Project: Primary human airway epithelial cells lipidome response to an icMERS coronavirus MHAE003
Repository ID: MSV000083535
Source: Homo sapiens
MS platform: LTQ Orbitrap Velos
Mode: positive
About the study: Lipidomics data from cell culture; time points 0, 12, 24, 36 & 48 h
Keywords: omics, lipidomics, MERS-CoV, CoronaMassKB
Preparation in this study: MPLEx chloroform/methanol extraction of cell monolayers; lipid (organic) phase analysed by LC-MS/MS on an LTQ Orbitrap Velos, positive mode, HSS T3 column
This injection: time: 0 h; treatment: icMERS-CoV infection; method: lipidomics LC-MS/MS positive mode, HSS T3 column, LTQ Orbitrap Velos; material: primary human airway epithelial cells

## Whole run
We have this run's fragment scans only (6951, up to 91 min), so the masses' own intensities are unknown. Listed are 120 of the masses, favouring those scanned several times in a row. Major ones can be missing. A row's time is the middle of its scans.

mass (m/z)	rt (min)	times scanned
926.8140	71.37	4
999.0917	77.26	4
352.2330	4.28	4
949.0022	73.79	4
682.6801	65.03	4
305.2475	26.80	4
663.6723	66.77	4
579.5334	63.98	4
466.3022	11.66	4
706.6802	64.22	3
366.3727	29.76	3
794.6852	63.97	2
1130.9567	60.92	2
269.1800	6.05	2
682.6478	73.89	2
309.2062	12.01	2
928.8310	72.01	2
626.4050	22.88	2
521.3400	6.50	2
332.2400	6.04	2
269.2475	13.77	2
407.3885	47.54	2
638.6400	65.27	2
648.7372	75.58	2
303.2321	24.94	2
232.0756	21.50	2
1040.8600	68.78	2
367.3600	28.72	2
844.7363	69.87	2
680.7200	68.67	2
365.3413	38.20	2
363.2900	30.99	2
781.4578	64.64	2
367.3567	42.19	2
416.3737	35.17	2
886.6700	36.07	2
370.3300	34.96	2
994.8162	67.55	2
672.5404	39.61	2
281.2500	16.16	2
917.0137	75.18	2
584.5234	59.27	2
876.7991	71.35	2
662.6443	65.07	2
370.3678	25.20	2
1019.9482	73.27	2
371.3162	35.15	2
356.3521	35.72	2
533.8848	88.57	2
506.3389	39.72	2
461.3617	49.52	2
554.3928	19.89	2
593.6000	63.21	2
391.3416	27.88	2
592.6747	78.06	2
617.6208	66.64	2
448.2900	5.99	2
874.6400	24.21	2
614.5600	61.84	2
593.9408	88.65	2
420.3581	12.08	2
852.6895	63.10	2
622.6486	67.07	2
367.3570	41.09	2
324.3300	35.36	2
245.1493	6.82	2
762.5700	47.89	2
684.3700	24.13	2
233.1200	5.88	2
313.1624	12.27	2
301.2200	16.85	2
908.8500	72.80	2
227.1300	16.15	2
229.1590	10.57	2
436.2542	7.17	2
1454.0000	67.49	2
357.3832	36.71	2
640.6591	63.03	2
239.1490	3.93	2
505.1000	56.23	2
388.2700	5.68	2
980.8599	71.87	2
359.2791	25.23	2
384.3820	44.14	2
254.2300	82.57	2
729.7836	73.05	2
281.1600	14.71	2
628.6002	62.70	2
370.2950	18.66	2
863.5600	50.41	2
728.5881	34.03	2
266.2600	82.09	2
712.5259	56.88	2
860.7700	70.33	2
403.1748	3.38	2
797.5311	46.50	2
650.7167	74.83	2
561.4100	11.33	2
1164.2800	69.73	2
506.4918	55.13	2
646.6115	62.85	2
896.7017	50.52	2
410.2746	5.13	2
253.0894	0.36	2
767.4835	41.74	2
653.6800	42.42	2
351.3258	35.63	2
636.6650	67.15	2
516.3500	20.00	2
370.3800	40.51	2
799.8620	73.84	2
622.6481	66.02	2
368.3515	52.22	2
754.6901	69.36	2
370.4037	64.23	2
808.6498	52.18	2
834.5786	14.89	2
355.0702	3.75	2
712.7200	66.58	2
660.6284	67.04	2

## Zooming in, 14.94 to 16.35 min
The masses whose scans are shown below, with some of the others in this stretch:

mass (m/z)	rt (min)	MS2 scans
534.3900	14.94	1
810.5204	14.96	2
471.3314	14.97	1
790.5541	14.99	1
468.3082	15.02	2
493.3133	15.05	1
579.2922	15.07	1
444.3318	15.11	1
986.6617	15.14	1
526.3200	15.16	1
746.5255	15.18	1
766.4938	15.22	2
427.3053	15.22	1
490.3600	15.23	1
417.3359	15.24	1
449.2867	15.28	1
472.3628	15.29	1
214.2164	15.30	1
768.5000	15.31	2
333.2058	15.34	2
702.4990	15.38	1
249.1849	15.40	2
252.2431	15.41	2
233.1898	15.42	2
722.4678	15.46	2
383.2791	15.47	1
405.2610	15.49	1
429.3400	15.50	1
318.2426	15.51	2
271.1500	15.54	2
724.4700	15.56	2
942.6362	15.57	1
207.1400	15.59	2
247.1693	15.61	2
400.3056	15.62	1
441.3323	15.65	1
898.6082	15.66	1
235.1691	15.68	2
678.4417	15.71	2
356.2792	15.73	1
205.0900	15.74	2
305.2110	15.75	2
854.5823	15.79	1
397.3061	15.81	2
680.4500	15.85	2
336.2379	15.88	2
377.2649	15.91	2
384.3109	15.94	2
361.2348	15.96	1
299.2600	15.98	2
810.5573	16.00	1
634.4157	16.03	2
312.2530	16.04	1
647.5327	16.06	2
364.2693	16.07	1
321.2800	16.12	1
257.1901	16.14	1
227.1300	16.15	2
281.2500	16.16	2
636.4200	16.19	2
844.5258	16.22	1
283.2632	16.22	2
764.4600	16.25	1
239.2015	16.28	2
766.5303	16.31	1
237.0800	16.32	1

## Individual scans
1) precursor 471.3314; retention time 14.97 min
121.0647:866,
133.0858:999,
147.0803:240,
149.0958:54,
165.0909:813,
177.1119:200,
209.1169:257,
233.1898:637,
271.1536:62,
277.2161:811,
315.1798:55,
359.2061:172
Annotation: Tentatively CC(C)(C)CC(C)(C)c1ccc(OCCOCCOCCOCCOCCOCCO)cc1 (C26H46O7, [M+H]+). Likely class: Benzene and substituted derivatives.
Structure candidates for C26H46O7 [M+H]+, most likely first:
CC(C)(C)CC(C)(C)c1ccc(OCCOCCOCCOCCOCCOCCO)cc1: 67%
other: 33%
Fragment ions:
121.0647 C8H9O+
147.0803 C10H11O+
149.0958 C10H13O+
165.0909 C10H13O2+
209.1169 C12H17O3+
233.1898 C16H25O+
271.1536 C14H23O5+
277.2161 C18H29O2+
315.1798 C16H27O6+
359.2061 C18H31O7+

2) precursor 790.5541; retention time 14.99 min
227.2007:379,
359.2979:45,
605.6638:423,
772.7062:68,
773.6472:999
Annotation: The ion is C38H80NO15+. A better scan would help confirm this. Much of the strong signal is not assigned to this ion.

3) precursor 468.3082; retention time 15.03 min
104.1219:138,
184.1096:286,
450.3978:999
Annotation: Tentative composition C22H47NO7P+. Much of the strong signal is not assigned to this ion.

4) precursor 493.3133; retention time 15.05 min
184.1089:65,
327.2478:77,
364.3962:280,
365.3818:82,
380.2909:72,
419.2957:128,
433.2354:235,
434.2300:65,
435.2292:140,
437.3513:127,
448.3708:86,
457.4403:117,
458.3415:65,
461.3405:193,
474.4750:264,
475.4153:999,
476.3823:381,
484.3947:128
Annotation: Appears at about the same time as scan 1, and together they fit one molecule, C26H46O7, as [M+H]+ there and [M+Na]+ here. So this ion is probably C26H46NaO7+.

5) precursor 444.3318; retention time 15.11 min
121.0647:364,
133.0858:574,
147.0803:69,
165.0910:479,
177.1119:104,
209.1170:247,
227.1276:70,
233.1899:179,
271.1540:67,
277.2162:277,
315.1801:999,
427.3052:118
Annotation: The ion is C24H46NO6+.
Fragment ions:
121.0647 C8H9O+
147.0803 C10H11O+
165.0910 C10H13O2+
209.1170 C12H17O3+
227.1276 C12H19O4+
233.1899 C16H25O+
271.1540 C14H23O5+
315.1801 C16H27O6+
427.3052 C24H43O6+

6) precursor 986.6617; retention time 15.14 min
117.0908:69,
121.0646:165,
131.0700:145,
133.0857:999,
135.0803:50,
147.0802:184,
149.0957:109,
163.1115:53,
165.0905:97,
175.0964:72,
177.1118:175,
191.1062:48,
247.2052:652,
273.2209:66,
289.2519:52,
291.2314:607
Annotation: Tentatively CCCCCCCCCc1ccc(OCCOCCOCCOCCOCCOCCOCCOCCOCCOCCOCCOCCOCCOCCOCCOCCOCCO)cc1 (C49H92O18, [M+NH4]+).
Structure candidates for C49H92O18 [M+NH4]+, most likely first:
CCCCCCCCCc1ccc(OCCOCCOCCOCCOCCOCCOCCOCCOCCOCCOCCOCCOCCOCCOCCOCCOCCO)cc1: 60%
other: 40%
Fragment ions:
117.0908 C6H13O2+
121.0646 C8H9O+
131.0700 C6H11O3+
133.0857 C6H13O3+
135.0803 C9H11O+
147.0802 C10H11O+
149.0957 C10H13O+
163.1115 C11H15O+
165.0905 C10H13O2+
175.0964 C8H15O4+
177.1118 C8H17O4+
191.1062 C12H15O2+
247.2052 C17H27O+
273.2209 C19H29O+
289.2519 C20H33O+
291.2314 C19H31O2+

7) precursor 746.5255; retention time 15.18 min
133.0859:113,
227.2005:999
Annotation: Tentatively CCCCCCCCCCCC(=O)OCCOCCOCCOCCOCCOCCOCCOCCOCCOCCOCCOCCO or a related isomer (C36H72O14, [M+NH4]+). Likely class: Fatty Acyls.
Fragment ions:
133.0859 C6H13O3+
227.2005 C14H27O2+

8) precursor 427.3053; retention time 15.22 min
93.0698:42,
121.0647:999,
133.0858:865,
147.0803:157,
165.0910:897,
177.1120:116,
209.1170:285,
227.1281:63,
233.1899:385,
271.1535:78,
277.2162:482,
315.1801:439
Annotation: Tentatively CC(C)(C)CC(C)(C)c1ccc(OCCOCCOCCOCCOCCO)cc1 (C24H42O6, [M+H]+).
Structure candidates for C24H42O6 [M+H]+, most likely first:
CC(C)(C)CC(C)(C)c1ccc(OCCOCCOCCOCCOCCO)cc1: 69%
CCCCCC(C)(C)c1ccc(OCCOCCOCCOCCOCCO)cc1: 4%
other: 27%
Fragment ions:
93.0698 C7H9+
121.0647 C8H9O+
147.0803 C10H11O+
165.0910 C10H13O2+
209.1170 C12H17O3+
227.1281 C12H19O4+
233.1899 C16H25O+
271.1535 C14H23O5+
277.2162 C18H29O2+
315.1801 C16H27O6+

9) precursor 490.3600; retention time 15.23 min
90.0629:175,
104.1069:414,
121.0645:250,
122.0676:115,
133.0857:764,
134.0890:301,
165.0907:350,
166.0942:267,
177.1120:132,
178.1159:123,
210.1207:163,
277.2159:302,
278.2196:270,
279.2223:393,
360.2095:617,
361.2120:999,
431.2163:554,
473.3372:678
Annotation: Candidate ion formulas, none certain: C26H49N3NaO4+, score 0.83; C28H48N3O4+, score 0.17. Top candidate: [M+Na]+ of C26H49N3O4. Assuming C26H49N3NaO4+: fragments: 473.3372 C26H46N2NaO4+, 361.2120 C18H30N2NaO4+, 278.2196 C14H29N3NaO+, 277.2159 C18H29O2+, 210.1207 C8H17N3NaO2+, 166.0942 C6H13N3NaO+, 165.0907 C10H13O2+, 121.0645 C8H9O+, 104.1069 C5H14NO+.

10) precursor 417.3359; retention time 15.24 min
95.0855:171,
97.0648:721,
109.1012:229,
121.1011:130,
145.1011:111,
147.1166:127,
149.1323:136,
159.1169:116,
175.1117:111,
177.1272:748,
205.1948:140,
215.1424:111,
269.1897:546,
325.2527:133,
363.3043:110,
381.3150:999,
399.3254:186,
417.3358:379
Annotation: Level 3: related to the [M+H]+ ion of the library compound, CC(CCCC(C)C1CCC2C3C(O)C=C4CC(=O)CCC4(C)C3CCC12C)C(=O)O, with +H2 -O (-13.9793 Da). So [M+H]+ of C27H44O3. Treat the relationship as a lead only.
Fragment ions:
95.0855 C7H11+
97.0648 C6H9O+
109.1012 C8H13+
145.1011 C11H13+
147.1166 C11H15+
149.1323 C11H17+
159.1169 C12H15+
175.1117 C12H15O+
177.1272 C12H17O+
215.1424 C15H19O+
363.3043 C27H39+
381.3150 C27H41O+
399.3254 C27H43O2+
417.3358 precursor

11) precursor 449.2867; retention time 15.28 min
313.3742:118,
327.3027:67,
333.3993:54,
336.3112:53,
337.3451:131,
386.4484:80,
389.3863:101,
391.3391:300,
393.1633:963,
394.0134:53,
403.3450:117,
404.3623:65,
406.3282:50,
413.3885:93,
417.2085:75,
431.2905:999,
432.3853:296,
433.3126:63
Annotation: Comes out with scan 8, and together they fit one molecule, C24H42O6, as [M+H]+ there and [M+Na]+ here. The ion is then C24H42NaO6+.

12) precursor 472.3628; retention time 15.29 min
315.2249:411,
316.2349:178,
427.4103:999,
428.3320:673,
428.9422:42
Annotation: Tentative composition C26H50NO6+. A better scan would help confirm this. Much of the strong signal is not assigned to this ion.

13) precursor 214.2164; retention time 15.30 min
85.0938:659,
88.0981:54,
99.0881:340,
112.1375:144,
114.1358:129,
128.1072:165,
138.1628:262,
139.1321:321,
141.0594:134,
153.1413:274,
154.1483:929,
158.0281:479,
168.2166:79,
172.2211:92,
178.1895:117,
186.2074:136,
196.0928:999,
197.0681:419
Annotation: Tentative composition C13H28NO+. A better scan would help confirm this. Much of the strong signal is not assigned to this ion.

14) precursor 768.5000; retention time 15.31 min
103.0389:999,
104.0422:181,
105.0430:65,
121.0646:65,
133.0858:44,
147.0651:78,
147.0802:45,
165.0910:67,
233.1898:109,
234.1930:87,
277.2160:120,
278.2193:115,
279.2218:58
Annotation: Tentative composition C38H72NO14+. The selected precursor is its M+2 isotope peak.

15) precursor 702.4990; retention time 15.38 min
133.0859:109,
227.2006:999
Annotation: [M+NH4]+ of C34H68O13; probably CCCCCCCCCCCC(=O)OCCOCCOCCOCCOCCOCCOCCOCCOCCOCCOCCO or a near isomer. Likely class: Fatty Acyls.
Fragment ions:
133.0859 C6H13O3+
227.2006 C14H27O2+

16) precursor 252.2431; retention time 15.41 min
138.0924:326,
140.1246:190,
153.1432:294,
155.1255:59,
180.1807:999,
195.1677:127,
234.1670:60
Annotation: The ion is C15H30N3+. A better scan would help confirm this. Much of the strong signal is not assigned to this ion.

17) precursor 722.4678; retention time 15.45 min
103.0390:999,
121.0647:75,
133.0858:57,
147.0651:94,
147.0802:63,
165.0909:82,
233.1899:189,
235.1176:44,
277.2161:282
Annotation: Tentatively CC(C)(C)CC(C)(C)c1ccc(OCCOCCOCCOCCOCCOCCOCCOCCOCCOCCOCC(=O)O)cc1 (C36H64O13, [M+NH4]+).
Structure candidates for C36H64O13 [M+NH4]+, most likely first:
CC(C)(C)CC(C)(C)c1ccc(OCCOCCOCCOCCOCCOCCOCCOCCOCCOCCOCC(=O)O)cc1: 54%
CCCCCCCCc1ccc(OCCOCCOCCOCCOCCOCCOCCOCCOCCOCCOCC(=O)O)cc1: 14%
other: 32%
Fragment ions:
103.0390 C4H7O3+
121.0647 C8H9O+
133.0858 C6H13O3+
147.0651 C6H11O4+
147.0802 C10H11O+
165.0909 C10H13O2+
233.1899 C16H25O+
235.1176 C10H19O6+
277.2161 C18H29O2+

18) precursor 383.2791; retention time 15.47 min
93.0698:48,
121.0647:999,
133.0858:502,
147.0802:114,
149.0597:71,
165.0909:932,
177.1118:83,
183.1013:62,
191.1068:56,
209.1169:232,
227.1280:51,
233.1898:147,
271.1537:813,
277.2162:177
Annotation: Likely Triton X-45(n=4), CC(C)(C)CC(C)(C)c1ccc(OCCOCCOCCOCCO)cc1 (C22H38O5, [M+H]+).
Structure candidates for C22H38O5 [M+H]+, most likely first:
Triton X-45(n=4), CC(C)(C)CC(C)(C)c1ccc(OCCOCCOCCOCCO)cc1: 75%
other: 25%
Fragment ions:
93.0698 C7H9+
121.0647 C8H9O+
147.0802 C10H11O+
149.0597 C9H9O2+
165.0909 C10H13O2+
183.1013 C10H15O3+
191.1068 C12H15O2+
209.1169 C12H17O3+
227.1280 C12H19O4+
233.1898 C16H25O+
271.1537 C14H23O5+
277.2162 C18H29O2+

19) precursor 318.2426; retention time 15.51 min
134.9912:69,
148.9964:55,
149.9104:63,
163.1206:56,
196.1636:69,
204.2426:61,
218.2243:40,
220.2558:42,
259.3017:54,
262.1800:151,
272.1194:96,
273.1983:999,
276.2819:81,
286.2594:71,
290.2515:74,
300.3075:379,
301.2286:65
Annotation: Tentative composition C20H32NO2+. Much of the strong signal is not assigned to this ion.

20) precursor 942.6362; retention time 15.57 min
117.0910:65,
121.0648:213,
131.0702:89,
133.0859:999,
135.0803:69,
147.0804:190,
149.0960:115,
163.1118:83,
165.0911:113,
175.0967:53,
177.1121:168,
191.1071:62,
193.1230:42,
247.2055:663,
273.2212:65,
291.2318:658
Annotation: Tentatively CCCCCCCCCc1ccc(OCCOCCOCCOCCOCCOCCOCCOCCOCCOCCOCCOCCOCCOCCOCCOCCO)cc1 or a related isomer (C47H88O17, [M+NH4]+).
Structure candidates for C47H88O17 [M+NH4]+, most likely first:
CCCCCCCCCc1ccc(OCCOCCOCCOCCOCCOCCOCCOCCOCCOCCOCCOCCOCCOCCOCCOCCO)cc1: 19%
CCCCCC(C)(CC)c1ccc(OCCOCCOCCOCCOCCOCCOCCOCCOCCOCCOCCOCCOCCOCCOCCOCCO)cc1: 5%
CCCCCCC(C)(C)c1ccc(OCCOCCOCCOCCOCCOCCOCCOCCOCCOCCOCCOCCOCCOCCOCCOCCO)cc1: 4%
CCCC(C)(CC(C)C)c1ccc(OCCOCCOCCOCCOCCOCCOCCOCCOCCOCCOCCOCCOCCOCCOCCOCCO)cc1: 3%
other: 69%
Fragment ions:
117.0910 C6H13O2+
121.0648 C8H9O+
131.0702 C6H11O3+
133.0859 C6H13O3+
135.0803 C9H11O+
147.0804 C10H11O+
149.0960 C10H13O+
163.1118 C11H15O+
165.0911 C10H13O2+
175.0967 C8H15O4+
177.1121 C8H17O4+
191.1071 C12H15O2+
193.1230 C12H17O2+
247.2055 C17H27O+
273.2212 C19H29O+
291.2318 C19H31O2+

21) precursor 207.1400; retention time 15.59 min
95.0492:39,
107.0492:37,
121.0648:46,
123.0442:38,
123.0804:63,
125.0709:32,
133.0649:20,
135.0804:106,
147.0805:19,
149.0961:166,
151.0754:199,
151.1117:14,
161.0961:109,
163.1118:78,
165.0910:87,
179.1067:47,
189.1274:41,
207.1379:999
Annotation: Ion C13H19O2+, likely [M+H]+ of C13H18O2; structure open.
Fragment ions:
95.0492 C6H7O+
107.0492 C7H7O+
121.0648 C8H9O+
123.0442 C7H7O2+
123.0804 C8H11O+
133.0649 C9H9O+
135.0804 C9H11O+
147.0805 C10H11O+
149.0961 C10H13O+
151.0754 C9H11O2+
151.1117 C10H15O+
161.0961 C11H13O+
163.1118 C11H15O+
165.0910 C10H13O2+
179.1067 C11H15O2+
189.1274 C13H17O+
207.1379 precursor

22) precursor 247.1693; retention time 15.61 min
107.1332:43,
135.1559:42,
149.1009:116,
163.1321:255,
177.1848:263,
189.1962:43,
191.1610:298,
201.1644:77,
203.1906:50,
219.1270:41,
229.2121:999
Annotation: The ion is C16H23O2+. A better scan would help confirm this. Much of the strong signal is not assigned to this ion.

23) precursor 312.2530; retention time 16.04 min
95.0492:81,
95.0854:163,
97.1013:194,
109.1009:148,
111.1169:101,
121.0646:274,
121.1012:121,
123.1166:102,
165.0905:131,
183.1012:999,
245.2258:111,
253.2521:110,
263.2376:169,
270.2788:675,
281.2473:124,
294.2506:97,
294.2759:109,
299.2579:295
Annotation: Tentative composition C18H34NO3+. A better scan would help confirm this.
Fragment ions:
95.0492 C6H7O+
95.0854 C7H11+
97.1013 C7H13+
109.1009 C8H13+
111.1169 C8H15+
121.0646 C8H9O+
121.1012 C9H13+
123.1166 C9H15+
165.0905 C10H13O2+
183.1012 C10H15O3+
253.2521 C17H33O+

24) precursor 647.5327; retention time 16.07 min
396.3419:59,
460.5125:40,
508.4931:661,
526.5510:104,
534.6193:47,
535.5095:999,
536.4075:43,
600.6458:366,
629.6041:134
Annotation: Likely inorganic or metal-containing ion. A better scan would help confirm this.

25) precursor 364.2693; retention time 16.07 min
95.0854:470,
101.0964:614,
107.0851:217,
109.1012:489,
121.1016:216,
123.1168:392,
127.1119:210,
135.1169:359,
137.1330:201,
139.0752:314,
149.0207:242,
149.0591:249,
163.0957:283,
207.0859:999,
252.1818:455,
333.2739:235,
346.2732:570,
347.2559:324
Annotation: Small ions: 137.1330 C10H17+, 135.1169 C10H15+, 123.1168 C9H15+, 121.1016 C9H13+, 109.1012 C8H13+, 107.0851 C8H11+, 101.0964 C6H13O+, 95.0854 C7H11+.

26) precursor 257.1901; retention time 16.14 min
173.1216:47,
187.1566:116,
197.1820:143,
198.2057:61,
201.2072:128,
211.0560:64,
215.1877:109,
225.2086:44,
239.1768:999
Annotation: Ion C18H25O+, likely [M+H]+ of C18H24O; structure open.

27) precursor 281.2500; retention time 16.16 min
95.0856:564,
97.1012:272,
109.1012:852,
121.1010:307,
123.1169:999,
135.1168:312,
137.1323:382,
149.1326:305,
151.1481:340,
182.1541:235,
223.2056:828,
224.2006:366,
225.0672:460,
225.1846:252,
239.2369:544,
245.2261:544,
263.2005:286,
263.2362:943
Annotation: Unassigned.

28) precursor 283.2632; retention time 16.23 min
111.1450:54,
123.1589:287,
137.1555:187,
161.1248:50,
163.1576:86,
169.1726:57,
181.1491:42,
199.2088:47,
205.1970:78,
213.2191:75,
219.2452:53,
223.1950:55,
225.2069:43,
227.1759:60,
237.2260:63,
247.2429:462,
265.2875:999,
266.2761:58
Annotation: Tentative composition C18H35O2+. Much of the strong signal is not assigned to this ion.

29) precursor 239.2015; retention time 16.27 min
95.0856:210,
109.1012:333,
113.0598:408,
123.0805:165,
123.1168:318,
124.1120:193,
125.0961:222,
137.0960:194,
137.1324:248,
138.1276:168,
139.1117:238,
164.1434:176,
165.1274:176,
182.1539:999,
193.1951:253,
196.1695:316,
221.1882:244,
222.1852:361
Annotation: Ion C15H27O2+, likely [M+H]+ of C15H26O2; structure open.
Fragment ions:
95.0856 C7H11+
109.1012 C8H13+
113.0598 C6H9O2+
123.0805 C8H11O+
123.1168 C9H15+
125.0961 C8H13O+
137.0960 C9H13O+
137.1324 C10H17+
139.1117 C9H15O+
165.1274 C11H17O+
193.1951 C14H25+

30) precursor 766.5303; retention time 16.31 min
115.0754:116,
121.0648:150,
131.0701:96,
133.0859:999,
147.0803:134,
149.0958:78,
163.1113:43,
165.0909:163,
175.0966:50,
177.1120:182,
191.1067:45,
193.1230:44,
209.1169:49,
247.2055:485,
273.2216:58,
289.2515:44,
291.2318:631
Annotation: Tentatively CCCCCCCCCc1ccc(OCCOCCOCCOCCOCCOCCOCCOCCOCCOCCOCCOCCO)cc1 or a related isomer (C39H72O13, [M+NH4]+).
Structure candidates for C39H72O13 [M+NH4]+, most likely first:
CCCCCCCCCc1ccc(OCCOCCOCCOCCOCCOCCOCCOCCOCCOCCOCCOCCO)cc1: 36%
CCC(C)CCC(CC)c1ccc(OCCOCCOCCOCCOCCOCCOCCOCCOCCOCCOCCOCCO)cc1: 4%
CCCCCCC(C)(C)c1ccc(OCCOCCOCCOCCOCCOCCOCCOCCOCCOCCOCCOCCO)cc1: 3%
other: 57%
Fragment ions:
115.0754 C6H11O2+
121.0648 C8H9O+
131.0701 C6H11O3+
133.0859 C6H13O3+
147.0803 C10H11O+
149.0958 C10H13O+
163.1113 C11H15O+
165.0909 C10H13O2+
175.0966 C8H15O4+
177.1120 C8H17O4+
191.1067 C12H15O2+
193.1230 C12H17O2+
209.1169 C12H17O3+
247.2055 C17H27O+
273.2216 C19H29O+
289.2515 C20H33O+
291.2318 C19H31O2+

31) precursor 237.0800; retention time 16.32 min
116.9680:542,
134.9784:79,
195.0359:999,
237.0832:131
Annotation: Tentative composition C10H13N4OS+. A better scan would help confirm this. Much of the strong signal is not assigned to this ion.

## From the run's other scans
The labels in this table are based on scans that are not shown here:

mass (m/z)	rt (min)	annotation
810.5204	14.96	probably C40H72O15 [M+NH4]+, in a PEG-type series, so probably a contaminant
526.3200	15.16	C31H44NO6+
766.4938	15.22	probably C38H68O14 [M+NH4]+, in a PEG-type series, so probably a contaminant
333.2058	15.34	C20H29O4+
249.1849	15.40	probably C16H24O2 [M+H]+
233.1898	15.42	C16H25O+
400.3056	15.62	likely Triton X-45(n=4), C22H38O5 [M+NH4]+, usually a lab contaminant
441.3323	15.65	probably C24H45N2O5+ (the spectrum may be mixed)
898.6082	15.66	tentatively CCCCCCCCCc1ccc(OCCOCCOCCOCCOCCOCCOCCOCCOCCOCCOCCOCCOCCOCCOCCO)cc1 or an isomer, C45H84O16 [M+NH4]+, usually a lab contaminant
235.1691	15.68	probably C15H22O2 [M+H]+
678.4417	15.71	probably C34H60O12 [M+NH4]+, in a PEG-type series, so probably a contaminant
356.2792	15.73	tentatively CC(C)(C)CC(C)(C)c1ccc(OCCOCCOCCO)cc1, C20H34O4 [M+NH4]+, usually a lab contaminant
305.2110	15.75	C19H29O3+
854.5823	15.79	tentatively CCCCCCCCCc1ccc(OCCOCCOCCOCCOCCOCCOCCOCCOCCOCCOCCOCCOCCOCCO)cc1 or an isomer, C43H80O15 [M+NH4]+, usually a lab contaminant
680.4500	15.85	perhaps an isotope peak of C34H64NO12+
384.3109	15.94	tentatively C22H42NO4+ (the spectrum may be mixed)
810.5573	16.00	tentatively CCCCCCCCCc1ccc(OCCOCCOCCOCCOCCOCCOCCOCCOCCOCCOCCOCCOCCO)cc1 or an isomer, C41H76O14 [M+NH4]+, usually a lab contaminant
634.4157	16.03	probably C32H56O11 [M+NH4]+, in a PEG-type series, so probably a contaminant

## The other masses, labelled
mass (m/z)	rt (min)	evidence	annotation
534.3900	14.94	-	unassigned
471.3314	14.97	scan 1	tentatively CC(C)(C)CC(C)(C)c1ccc(OCCOCCOCCOCCOCCOCCO)cc1, C26H46O7 [M+H]+, usually a lab contaminant
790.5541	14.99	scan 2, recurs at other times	probably C38H80NO15+ (the spectrum may be mixed) (perhaps background, or a peak's tail)
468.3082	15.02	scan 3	tentatively C22H47NO7P+ (the spectrum may be mixed)
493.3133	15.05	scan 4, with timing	probably [M+Na]+ of the molecule that gives 471.3314 (C26H46O7), usually a lab contaminant
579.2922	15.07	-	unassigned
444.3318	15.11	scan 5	C24H46NO6+
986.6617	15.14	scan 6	tentatively CCCCCCCCCc1ccc(OCCOCCOCCOCCOCCOCCOCCOCCOCCOCCOCCOCCOCCOCCOCCOCCOCCO)cc1, C49H92O18 [M+NH4]+, usually a lab contaminant
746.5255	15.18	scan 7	tentatively CCCCCCCCCCCC(=O)OCCOCCOCCOCCOCCOCCOCCOCCOCCOCCOCCOCCO or an isomer, C36H72O14 [M+NH4]+, usually a lab contaminant
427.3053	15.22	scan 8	tentatively CC(C)(C)CC(C)(C)c1ccc(OCCOCCOCCOCCOCCO)cc1, C24H42O6 [M+H]+, usually a lab contaminant
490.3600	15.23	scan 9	unassigned
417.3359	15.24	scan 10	probably C27H44O3 [M+H]+
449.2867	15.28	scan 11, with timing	probably [M+Na]+ of the molecule that gives 427.3053 (tentatively CC(C)(C)CC(C)(C)c1ccc(OCCOCCOCCOCCOCCO)cc1), usually a lab contaminant
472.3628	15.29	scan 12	tentatively C26H50NO6+ (the spectrum may be mixed)
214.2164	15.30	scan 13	tentatively C13H28NO+ (the spectrum may be mixed)
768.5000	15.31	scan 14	perhaps an isotope peak of C38H72NO14+
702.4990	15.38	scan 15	likely CCCCCCCCCCCC(=O)OCCOCCOCCOCCOCCOCCOCCOCCOCCOCCOCCO or an isomer, C34H68O13 [M+NH4]+, usually a lab contaminant
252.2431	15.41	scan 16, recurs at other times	probably C15H30N3+ (the spectrum may be mixed) (perhaps background, or a peak's tail)
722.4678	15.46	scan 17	tentatively CC(C)(C)CC(C)(C)c1ccc(OCCOCCOCCOCCOCCOCCOCCOCCOCCOCCOCC(=O)O)cc1, C36H64O13 [M+NH4]+, usually a lab contaminant
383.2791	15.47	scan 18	likely Triton X-45(n=4), C22H38O5 [M+H]+, usually a lab contaminant
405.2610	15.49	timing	probably [M+Na]+ of the molecule that gives 383.2791 (likely Triton X-45(n=4)), usually a lab contaminant
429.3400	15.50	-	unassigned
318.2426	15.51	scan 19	tentatively C20H32NO2+ (the spectrum may be mixed)
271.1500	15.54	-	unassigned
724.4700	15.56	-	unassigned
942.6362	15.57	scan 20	tentatively CCCCCCCCCc1ccc(OCCOCCOCCOCCOCCOCCOCCOCCOCCOCCOCCOCCOCCOCCOCCOCCO)cc1 or an isomer, C47H88O17 [M+NH4]+, usually a lab contaminant
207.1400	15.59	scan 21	probably C13H18O2 [M+H]+
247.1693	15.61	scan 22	probably C16H23O2+ (the spectrum may be mixed)
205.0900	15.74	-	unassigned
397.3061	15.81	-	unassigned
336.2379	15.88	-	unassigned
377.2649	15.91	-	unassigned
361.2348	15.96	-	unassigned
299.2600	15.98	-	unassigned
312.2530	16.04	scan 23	tentatively C18H34NO3+
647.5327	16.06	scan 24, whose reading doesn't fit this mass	unassigned
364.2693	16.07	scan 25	unassigned
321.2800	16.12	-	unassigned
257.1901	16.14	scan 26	probably C18H24O [M+H]+
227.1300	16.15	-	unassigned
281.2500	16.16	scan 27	unassigned
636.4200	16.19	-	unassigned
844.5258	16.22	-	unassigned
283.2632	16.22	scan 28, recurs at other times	tentatively C18H35O2+ (the spectrum may be mixed) (perhaps background, or a peak's tail)
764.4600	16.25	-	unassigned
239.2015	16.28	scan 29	probably C15H26O2 [M+H]+
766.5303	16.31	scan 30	tentatively CCCCCCCCCc1ccc(OCCOCCOCCOCCOCCOCCOCCOCCOCCOCCOCCOCCO)cc1 or an isomer, C39H72O13 [M+NH4]+, usually a lab contaminant
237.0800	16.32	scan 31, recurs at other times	tentatively C10H13N4OS+ (the spectrum may be mixed) (perhaps background, or a peak's tail)

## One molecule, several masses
- At 14.97 min, 2 masses probably come from one molecule, tentatively CC(C)(C)CC(C)(C)c1ccc(OCCOCCOCCOCCOCCOCCO)cc1 (C26H46O7), usually a lab contaminant: 471.3314 [M+H]+ and 493.3133 [M+Na]+.
- At 15.22 min, 2 masses probably come from one molecule, tentatively CC(C)(C)CC(C)(C)c1ccc(OCCOCCOCCOCCOCCO)cc1 (C24H42O6), usually a lab contaminant: 427.3053 [M+H]+ and 449.2867 [M+Na]+.
- At 15.47 min, 2 masses probably come from one molecule, likely Triton X-45(n=4) (C22H38O5), usually a lab contaminant: 383.2791 [M+H]+ and 405.2610 [M+Na]+.